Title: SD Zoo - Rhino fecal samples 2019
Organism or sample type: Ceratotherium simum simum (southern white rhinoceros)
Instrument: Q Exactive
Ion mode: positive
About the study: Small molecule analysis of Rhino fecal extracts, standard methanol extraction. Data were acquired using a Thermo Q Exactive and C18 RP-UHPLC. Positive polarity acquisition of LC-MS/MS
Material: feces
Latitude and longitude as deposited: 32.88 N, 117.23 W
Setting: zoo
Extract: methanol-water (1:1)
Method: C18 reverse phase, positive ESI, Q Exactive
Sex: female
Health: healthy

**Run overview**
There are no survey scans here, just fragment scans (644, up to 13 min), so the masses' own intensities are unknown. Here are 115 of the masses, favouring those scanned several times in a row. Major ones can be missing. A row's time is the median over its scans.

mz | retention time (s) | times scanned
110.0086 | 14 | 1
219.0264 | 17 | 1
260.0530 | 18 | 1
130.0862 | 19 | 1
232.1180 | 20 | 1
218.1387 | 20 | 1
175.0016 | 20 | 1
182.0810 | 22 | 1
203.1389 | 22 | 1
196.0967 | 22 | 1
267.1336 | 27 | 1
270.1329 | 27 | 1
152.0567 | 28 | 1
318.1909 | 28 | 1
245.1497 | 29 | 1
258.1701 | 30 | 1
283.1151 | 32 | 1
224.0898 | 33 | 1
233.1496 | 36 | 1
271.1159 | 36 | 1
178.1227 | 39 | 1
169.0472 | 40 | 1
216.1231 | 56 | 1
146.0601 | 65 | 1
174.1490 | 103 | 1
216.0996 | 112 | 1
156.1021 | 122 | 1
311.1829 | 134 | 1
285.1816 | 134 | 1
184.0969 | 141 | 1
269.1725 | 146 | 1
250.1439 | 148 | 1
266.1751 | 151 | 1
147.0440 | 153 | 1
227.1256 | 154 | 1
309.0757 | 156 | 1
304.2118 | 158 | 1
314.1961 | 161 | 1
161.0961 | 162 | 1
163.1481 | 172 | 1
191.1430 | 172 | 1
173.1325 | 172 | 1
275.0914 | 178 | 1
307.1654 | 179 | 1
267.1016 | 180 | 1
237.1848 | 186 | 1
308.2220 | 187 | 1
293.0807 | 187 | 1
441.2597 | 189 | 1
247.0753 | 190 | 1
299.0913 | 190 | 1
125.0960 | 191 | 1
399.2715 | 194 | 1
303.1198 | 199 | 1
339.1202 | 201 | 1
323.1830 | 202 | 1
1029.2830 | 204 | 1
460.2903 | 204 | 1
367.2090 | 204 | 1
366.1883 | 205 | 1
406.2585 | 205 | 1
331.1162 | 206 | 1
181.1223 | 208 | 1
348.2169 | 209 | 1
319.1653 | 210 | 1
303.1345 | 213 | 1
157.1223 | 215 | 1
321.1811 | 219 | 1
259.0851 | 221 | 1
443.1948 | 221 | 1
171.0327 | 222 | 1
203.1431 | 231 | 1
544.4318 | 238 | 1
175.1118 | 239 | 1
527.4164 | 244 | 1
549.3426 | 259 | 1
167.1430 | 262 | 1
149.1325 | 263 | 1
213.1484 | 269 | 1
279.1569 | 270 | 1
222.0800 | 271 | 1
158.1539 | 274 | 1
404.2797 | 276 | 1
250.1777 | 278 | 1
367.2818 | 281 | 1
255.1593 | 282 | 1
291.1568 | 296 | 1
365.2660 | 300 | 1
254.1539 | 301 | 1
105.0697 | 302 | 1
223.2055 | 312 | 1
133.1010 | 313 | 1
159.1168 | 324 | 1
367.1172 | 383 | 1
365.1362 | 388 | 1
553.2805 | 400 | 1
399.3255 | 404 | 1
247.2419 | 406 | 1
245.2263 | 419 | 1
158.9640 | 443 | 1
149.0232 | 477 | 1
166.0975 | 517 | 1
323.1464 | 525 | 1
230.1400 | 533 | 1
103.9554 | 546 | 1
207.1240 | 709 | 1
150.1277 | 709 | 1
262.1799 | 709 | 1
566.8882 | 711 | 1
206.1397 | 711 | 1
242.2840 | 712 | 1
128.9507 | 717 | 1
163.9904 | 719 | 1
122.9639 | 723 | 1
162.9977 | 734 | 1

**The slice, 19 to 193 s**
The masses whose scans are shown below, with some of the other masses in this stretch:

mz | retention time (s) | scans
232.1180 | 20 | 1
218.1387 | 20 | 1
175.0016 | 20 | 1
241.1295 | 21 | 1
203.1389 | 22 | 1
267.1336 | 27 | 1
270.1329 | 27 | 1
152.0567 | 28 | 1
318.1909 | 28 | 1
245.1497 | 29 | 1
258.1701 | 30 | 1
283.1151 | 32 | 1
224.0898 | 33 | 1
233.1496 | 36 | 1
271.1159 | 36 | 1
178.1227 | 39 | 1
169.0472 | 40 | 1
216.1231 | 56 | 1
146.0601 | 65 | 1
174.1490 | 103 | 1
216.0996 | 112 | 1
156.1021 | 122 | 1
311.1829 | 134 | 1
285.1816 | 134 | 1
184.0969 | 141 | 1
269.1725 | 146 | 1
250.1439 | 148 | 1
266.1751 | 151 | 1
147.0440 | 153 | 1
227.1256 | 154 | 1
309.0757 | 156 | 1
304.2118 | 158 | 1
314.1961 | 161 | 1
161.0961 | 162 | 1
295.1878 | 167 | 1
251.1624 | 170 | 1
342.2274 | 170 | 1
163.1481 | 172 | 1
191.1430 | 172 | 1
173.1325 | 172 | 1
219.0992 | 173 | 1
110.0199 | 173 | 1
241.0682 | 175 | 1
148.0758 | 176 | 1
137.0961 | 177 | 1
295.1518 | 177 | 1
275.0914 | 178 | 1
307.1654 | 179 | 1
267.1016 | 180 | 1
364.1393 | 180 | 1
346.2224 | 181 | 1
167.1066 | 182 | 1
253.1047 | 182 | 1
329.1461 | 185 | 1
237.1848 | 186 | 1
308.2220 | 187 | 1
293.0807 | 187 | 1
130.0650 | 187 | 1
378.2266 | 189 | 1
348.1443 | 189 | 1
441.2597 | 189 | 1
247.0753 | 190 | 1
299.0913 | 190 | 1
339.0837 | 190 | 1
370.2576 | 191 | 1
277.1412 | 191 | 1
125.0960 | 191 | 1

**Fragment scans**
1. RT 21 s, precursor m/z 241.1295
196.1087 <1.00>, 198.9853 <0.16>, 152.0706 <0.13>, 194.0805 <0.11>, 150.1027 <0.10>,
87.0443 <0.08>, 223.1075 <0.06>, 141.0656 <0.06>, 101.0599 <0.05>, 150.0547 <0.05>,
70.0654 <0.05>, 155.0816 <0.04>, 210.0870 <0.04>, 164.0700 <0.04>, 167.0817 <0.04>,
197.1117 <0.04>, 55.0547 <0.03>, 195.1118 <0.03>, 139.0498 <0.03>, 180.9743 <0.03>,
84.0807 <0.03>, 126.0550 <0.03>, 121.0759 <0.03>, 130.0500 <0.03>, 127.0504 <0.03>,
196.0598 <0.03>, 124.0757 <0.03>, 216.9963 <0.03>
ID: Ion formula probably C10H17N4O3+. Estimated probability 0.70.
Peak formulas, by exact mass:
  70.0654: C4H8N+ loss of C6H9N3O3
  87.0443: C4H7O2+ loss of C6H10N4O
  101.0599: C5H9O2+ loss of C5H8N4O
  141.0656: C6H9N2O2+ loss of C4H8N2O
  150.0547: C8H8NO2+ loss of C2H9N3O
  150.1027: C8H12N3+ loss of C2H5NO3
  152.0706: C8H10NO2+ loss of C2H7N3O
  155.0816: C7H11N2O2+ loss of C3H6N2O
  196.1087: C9H14N3O2+ loss of CH3NO

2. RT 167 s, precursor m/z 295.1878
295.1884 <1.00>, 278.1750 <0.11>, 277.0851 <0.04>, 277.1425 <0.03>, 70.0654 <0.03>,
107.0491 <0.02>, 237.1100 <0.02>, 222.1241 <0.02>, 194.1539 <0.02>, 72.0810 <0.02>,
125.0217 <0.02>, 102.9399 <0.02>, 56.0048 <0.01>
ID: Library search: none. Formula: undetermined. Low-mass fragments fit 72.0810 C4H10N+, 70.0654 C4H8N+.

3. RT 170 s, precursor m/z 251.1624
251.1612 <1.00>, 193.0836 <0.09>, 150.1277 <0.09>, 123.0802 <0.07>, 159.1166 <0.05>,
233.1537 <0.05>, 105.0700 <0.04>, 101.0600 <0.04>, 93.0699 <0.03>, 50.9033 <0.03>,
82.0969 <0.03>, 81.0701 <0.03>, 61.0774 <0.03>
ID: Ion formula probably C13H24NaO3+. A better scan would help confirm this. Estimated probability 0.83.
Peak formulas, by exact mass:
  81.0701: C6H9+ loss of C7H15NaO3
  93.0699: C7H9+
  101.0600: C5H9O2+ loss of C8H15NaO
  105.0700: C8H9+
  123.0802: C8H11O+
  159.1166: C12H15+
  193.0836: C9H14NaO3+ loss of C4H10
  251.1612: precursor
Candidates for C13H24O3 [M+Na]+, with the chance of each:
  0.21 menthyl lactate, CC1CCC(C(C)C)C(OC(=O)C(C)O)C1
  0.79 none of these

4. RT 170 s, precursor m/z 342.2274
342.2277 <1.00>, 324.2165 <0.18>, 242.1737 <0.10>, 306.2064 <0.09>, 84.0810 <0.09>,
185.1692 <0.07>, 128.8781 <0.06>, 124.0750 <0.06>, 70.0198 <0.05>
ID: Ion formula probably C18H32NO5+. Estimated probability 0.74.
Peak formulas, by exact mass:
  84.0810: C5H10N+
  124.0750: C7H10NO+
  306.2064: C18H28NO3+ loss of 2 H2O
  324.2165: C18H30NO4+ loss of H2O
  342.2277: precursor
Candidates for C18H31NO5 [M+H]+, with the chance of each:
  0.12 OCC1C(O)C(O)C(O)CN1CCCCCCCCc1ccco1
  0.88 none of these

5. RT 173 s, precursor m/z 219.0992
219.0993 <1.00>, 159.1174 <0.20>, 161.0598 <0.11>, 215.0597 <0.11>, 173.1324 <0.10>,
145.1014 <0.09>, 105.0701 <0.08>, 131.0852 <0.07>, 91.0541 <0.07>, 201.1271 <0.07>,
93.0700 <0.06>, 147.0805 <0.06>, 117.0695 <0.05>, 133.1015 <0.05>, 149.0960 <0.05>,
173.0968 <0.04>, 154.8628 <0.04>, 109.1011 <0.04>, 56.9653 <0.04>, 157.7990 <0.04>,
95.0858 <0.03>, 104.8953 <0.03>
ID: Composition C11H16NaO3+; not identified further. Another ion of the same compound would help confirm this.

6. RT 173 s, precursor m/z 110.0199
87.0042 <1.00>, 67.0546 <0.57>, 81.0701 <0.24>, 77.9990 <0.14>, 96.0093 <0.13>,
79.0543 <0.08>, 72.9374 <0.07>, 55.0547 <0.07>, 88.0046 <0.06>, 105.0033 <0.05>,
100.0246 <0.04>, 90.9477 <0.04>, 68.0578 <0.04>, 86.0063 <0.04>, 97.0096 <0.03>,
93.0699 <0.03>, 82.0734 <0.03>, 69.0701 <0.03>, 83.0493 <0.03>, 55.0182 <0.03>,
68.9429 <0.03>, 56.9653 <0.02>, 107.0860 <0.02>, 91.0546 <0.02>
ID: Likely inorganic or metal-containing ion. A better scan would help confirm this. Estimated probability 0.90.

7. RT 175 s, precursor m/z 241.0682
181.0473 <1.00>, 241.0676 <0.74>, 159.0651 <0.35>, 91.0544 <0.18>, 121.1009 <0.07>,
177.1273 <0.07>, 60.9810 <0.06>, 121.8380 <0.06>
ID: [M+Na]+ of C9H14O6, probably triacetin, CC(=O)OCC(COC(C)=O)OC(C)=O. Estimated probability 0.88. Class: Glycerolipids.
Peak formulas, by exact mass:
  91.0544: C7H7+
  159.0651: C7H11O4+ loss of C2H3NaO2
  181.0473: C7H10NaO4+ loss of C2H4O2
  241.0676: precursor
Candidates for C9H14O6 [M+Na]+, with the chance of each:
  0.88 triacetin, CC(=O)OCC(COC(C)=O)OC(C)=O
  0.12 none of these

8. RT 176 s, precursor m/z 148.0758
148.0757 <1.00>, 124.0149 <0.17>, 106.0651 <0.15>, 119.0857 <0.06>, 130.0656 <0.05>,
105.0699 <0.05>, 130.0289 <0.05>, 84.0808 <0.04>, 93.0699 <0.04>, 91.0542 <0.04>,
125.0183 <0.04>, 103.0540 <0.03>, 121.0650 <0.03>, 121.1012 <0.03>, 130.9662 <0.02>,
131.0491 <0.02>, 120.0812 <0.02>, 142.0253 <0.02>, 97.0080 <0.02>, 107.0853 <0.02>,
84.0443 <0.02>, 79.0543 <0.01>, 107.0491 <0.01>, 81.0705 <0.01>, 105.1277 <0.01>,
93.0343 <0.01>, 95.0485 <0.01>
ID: Composition C9H10NO+; not identified further.

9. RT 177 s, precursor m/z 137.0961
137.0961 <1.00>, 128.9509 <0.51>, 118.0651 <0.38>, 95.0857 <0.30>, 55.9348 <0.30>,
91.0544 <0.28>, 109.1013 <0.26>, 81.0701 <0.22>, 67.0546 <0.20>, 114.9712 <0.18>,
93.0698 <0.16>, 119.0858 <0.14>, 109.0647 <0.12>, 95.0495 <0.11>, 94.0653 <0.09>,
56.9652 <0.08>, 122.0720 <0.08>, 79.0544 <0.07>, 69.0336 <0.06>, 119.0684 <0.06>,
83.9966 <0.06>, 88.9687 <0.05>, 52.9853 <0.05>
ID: Composition C9H13O+; not identified further. Estimated probability 1.00.
Peak formulas, by exact mass:
  67.0546: C5H7+ loss of C4H6O
  69.0336: C4H5O+ loss of C5H8
  79.0544: C6H7+ loss of C3H6O
  81.0701: C6H9+ loss of C3H4O
  91.0544: C7H7+ loss of C2H6O
  93.0698: C7H9+ loss of C2H4O
  95.0495: C6H7O+ loss of C3H6
  95.0857: C7H11+ loss of C2H2O
  109.0647: C7H9O+ loss of C2H4
  109.1013: C8H13+ loss of CO
  119.0858: C9H11+ loss of H2O
  122.0720: C8H10O+•
  137.0961: precursor

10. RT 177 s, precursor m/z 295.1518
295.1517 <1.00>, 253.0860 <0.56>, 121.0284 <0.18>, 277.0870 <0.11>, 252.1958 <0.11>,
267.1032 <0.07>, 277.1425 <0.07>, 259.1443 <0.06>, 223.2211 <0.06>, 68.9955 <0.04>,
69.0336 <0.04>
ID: Ion formula probably C14H24NaO5+. A better scan would help confirm this.

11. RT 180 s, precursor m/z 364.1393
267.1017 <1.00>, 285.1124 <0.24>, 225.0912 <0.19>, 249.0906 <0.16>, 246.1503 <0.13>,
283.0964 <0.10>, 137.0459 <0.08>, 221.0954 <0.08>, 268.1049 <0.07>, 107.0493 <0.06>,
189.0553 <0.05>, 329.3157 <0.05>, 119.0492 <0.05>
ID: C18H22NO7+; most likely C18H18O7 as [M+NH4]+. No structure assigned. A better scan would help confirm this. Estimated probability 0.88.
Peak formulas, by exact mass:
  107.0493: C7H7O+
  119.0492: C8H7O+
  189.0553: C11H9O3+ loss of C7H13NO4
  221.0954: C16H13O+
  225.0912: C15H13O2+ loss of C3H9NO5
  249.0906: C17H13O2+
  267.1017: C17H15O3+
  283.0964: C17H15O4+
  285.1124: C17H17O4+ loss of CH5NO3
Candidates for C18H18O7 [M+NH4]+, with the chance of each:
  0.10 Inumakilactone B, C=CC1OC(=O)C=C2C3(C)C4OC4C(O)C4(C)C(=O)OC(C43)C3OC213
  0.03 Icacenone, O=C1CC2C(CC3OC(=O)C4C3C23COC4(O)C(O)C3)c2occc21
  0.03 O=C(O)CCCC1=C(CCCC(=O)O)C(=O)c2c(O)cccc2C1=O
  0.84 none of these

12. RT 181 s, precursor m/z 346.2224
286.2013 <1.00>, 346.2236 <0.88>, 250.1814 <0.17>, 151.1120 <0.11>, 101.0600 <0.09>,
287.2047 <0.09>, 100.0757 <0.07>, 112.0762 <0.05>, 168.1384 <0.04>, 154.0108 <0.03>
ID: C17H32NO6+; most likely C17H31NO6 as [M+H]+. No structure assigned. Estimated probability 0.76.
Peak formulas, by exact mass:
  100.0757: C5H10NO+
  101.0600: C5H9O2+
  112.0762: C6H10NO+
  151.1120: C10H15O+ loss of C7H17NO5
  286.2013: C15H28NO4+ loss of C2H4O2
  346.2236: precursor

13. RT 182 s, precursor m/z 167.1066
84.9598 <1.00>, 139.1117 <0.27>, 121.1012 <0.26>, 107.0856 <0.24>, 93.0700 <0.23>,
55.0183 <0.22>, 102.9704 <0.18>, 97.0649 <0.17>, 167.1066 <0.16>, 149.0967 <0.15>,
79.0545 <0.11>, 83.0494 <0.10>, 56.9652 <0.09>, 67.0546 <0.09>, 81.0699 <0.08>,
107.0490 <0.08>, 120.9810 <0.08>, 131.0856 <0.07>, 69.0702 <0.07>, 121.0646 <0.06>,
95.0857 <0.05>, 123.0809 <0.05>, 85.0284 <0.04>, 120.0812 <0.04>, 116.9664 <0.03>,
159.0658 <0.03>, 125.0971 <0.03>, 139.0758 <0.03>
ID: Composition C10H15O2+; not identified further. Estimated probability 1.00.
Peak formulas, by exact mass:
  55.0183: C3H3O+ loss of C7H12O
  67.0546: C5H7+ loss of C5H8O2
  69.0702: C5H9+ loss of C5H6O2
  79.0545: C6H7+ loss of C4H8O2
  81.0699: C6H9+ loss of C4H6O2
  83.0494: C5H7O+ loss of C5H8O
  85.0284: C4H5O2+ loss of C6H10
  93.0700: C7H9+ loss of C3H6O2
  95.0857: C7H11+ loss of C3H4O2
  97.0649: C6H9O+ loss of C4H6O
  107.0490: C7H7O+ loss of C3H8O
  107.0856: C8H11+ loss of C2H4O2
  121.0646: C8H9O+ loss of C2H6O
  121.1012: C9H13+ loss of CH2O2
  123.0809: C8H11O+ loss of C2H4O
  131.0856: C10H11+ loss of 2 H2O
  139.1117: C9H15O+ loss of CO
  149.0967: C10H13O+ loss of H2O
  167.1066: precursor

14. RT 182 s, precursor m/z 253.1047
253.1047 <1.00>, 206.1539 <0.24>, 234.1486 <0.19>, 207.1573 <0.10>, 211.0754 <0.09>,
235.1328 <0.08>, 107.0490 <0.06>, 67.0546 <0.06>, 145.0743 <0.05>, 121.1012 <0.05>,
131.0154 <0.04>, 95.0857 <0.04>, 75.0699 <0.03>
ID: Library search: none. Formula: undetermined. Low-mass fragments fit 121.1012 C9H13+, 95.0857 C7H11+, 67.0546 C5H7+.

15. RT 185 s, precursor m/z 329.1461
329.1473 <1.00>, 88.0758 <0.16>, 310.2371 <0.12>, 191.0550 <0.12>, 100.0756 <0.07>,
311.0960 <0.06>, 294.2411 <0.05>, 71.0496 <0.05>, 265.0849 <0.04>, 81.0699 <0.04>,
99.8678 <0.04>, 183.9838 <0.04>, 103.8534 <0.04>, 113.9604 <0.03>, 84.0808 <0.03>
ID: C16H22N2NaO4+; most likely C16H22N2O4 as [M+Na]+. No structure assigned. A better scan would help confirm this. Estimated probability 0.78.
Peak formulas, by exact mass:
  71.0496: C4H7O+
  81.0699: C6H9+
  84.0808: C5H10N+
  88.0758: C4H10NO+
  100.0756: C5H10NO+
  191.0550: C8H10NNaO3+•
  329.1473: precursor
Candidates for C16H22N2O4 [M+Na]+, with the chance of each:
  0.17 inproquone, CCCOC1=C(N2CC2)C(=O)C(OCCC)=C(N2CC2)C1=O
  0.83 none of these

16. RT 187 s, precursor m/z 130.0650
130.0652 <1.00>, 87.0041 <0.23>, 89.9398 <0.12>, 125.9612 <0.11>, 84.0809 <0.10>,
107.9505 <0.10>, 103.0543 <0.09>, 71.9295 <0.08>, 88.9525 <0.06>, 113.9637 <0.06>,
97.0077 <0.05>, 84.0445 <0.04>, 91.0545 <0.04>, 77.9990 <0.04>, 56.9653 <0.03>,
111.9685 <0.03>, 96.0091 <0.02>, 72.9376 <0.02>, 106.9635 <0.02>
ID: Ion formula probably C9H8N+.

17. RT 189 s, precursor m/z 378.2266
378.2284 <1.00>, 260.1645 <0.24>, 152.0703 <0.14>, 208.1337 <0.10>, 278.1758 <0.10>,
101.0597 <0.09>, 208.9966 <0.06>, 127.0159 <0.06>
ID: Ion formula probably C21H32NO5+. A better scan would help confirm this. Estimated probability 0.51.
Peak formulas, by exact mass:
  101.0597: C5H9O2+
  152.0703: C8H10NO2+
  208.1337: C12H18NO2+ loss of C9H14O3
  260.1645: C16H22NO2+ loss of C5H10O3
  278.1758: C16H24NO3+ loss of C5H8O2
  378.2284: precursor

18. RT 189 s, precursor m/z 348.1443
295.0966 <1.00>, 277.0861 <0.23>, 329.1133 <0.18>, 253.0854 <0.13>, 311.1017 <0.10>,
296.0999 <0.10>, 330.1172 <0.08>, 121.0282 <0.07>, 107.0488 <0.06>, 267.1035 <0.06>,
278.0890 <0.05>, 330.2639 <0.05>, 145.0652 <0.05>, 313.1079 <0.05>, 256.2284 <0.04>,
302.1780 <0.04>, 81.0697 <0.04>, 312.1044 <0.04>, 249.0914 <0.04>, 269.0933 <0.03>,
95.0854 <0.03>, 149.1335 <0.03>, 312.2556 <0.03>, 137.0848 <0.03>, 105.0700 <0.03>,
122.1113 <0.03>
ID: C18H22NO6+; most likely C18H18O6 as [M+NH4]+. No structure assigned. Estimated probability 0.84.
Peak formulas, by exact mass:
  81.0697: C6H9+
  107.0488: C7H7O+
  121.0282: C7H5O2+
  145.0652: C10H9O+
  253.0854: C16H13O3+
  277.0861: C18H13O3+
  295.0966: C18H15O4+ loss of 2 H2O + NH3
  313.1079: C18H17O5+ loss of H2O + NH3
Candidates for C18H18O6 [M+NH4]+, with the chance of each:
  0.12 O=C(O)CCc1ccc(O)c(-c2cc(CCC(=O)O)ccc2O)c1
  0.88 none of these

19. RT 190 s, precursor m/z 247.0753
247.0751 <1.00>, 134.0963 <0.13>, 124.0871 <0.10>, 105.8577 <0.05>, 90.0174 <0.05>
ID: Ion formula probably C17H11O2+. Another ion of the same compound would help confirm this.

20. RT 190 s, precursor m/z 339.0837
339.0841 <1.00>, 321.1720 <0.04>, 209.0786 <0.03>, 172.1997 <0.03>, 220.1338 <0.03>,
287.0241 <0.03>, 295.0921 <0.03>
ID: Ion formula probably C17H16NaO6+. A better scan would help confirm this.

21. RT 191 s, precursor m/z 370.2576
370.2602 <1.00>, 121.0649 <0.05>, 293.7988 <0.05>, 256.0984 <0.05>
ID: Ion formula probably C20H36NO5+. A better scan would help confirm this.

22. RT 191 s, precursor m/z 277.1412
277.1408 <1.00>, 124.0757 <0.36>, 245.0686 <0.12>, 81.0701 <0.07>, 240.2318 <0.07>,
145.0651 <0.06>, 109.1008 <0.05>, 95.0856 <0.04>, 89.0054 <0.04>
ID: Ion formula probably C14H22NaO4+. Another ion of the same compound would help confirm this.

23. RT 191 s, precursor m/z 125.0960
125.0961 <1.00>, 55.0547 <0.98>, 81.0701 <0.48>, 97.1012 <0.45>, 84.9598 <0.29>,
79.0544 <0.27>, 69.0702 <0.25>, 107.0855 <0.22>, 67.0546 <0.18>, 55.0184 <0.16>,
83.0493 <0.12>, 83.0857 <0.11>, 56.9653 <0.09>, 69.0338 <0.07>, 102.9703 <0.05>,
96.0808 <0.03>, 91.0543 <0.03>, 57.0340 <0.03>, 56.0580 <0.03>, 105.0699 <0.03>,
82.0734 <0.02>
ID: C8H13O+; most likely C8H12O as [M+H]+. No structure assigned. Estimated probability 0.79.
Peak formulas, by exact mass:
  55.0184: C3H3O+ loss of C5H10
  55.0547: C4H7+ loss of C4H6O
  67.0546: C5H7+ loss of C3H6O
  69.0338: C4H5O+ loss of C4H8
  69.0702: C5H9+ loss of C3H4O
  79.0544: C6H7+ loss of C2H6O
  81.0701: C6H9+ loss of C2H4O
  83.0493: C5H7O+ loss of C3H6
  83.0857: C6H11+ loss of C2H2O
  97.1012: C7H13+ loss of CO
  107.0855: C8H11+ loss of H2O
  125.0961: precursor

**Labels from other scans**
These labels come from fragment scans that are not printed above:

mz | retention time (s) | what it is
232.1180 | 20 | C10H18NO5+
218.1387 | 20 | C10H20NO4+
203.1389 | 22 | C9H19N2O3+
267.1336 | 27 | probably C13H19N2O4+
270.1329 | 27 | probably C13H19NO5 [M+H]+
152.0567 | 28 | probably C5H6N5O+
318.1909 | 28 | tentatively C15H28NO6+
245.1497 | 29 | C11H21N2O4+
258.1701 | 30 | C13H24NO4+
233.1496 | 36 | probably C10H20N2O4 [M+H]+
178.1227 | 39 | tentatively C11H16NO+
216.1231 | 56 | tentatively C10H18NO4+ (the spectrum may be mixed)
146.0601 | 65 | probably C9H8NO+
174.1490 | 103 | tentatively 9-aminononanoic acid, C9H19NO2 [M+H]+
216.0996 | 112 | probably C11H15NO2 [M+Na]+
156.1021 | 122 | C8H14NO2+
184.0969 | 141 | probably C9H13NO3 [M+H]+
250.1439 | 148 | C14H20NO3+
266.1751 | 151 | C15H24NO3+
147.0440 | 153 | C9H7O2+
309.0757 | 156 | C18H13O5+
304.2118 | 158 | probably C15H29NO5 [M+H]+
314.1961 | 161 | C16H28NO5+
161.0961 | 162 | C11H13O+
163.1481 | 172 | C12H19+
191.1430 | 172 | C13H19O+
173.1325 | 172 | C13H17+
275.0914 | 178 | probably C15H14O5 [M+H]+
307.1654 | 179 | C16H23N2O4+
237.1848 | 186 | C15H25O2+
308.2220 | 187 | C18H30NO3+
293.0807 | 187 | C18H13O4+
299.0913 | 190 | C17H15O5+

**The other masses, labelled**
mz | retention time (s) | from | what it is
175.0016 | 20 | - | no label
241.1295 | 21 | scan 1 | tentatively C10H17N4O3+
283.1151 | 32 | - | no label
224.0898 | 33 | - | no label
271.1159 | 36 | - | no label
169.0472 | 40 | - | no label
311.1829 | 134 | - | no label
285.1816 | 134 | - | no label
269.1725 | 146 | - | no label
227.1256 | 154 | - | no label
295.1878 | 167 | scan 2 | no label
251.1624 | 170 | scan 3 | tentatively C13H24NaO3+
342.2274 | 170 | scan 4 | tentatively C18H32NO5+
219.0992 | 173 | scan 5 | probably C11H16NaO3+
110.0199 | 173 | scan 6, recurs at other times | probably an inorganic or metal-containing ion (perhaps background, or a peak's tail)
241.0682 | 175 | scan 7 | likely triacetin, C9H14O6 [M+Na]+
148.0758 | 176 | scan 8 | probably C9H10NO+
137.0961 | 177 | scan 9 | C9H13O+
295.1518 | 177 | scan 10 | tentatively C14H24NaO5+
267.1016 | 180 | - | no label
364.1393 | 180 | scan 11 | probably C18H18O7 [M+NH4]+
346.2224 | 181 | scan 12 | probably C17H31NO6 [M+H]+
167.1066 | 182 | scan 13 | C10H15O2+
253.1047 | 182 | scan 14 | no label
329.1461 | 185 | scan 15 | probably C16H22N2O4 [M+Na]+
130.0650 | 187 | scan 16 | tentatively C9H8N+
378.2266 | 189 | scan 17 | tentatively C21H32NO5+
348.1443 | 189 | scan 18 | probably C18H18O6 [M+NH4]+
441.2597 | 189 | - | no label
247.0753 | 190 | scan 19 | tentatively C17H11O2+
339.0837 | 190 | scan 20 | tentatively C17H16NaO6+
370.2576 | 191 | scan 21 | tentatively C20H36NO5+
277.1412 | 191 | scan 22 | tentatively C14H22NaO4+
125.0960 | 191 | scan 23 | probably C8H12O [M+H]+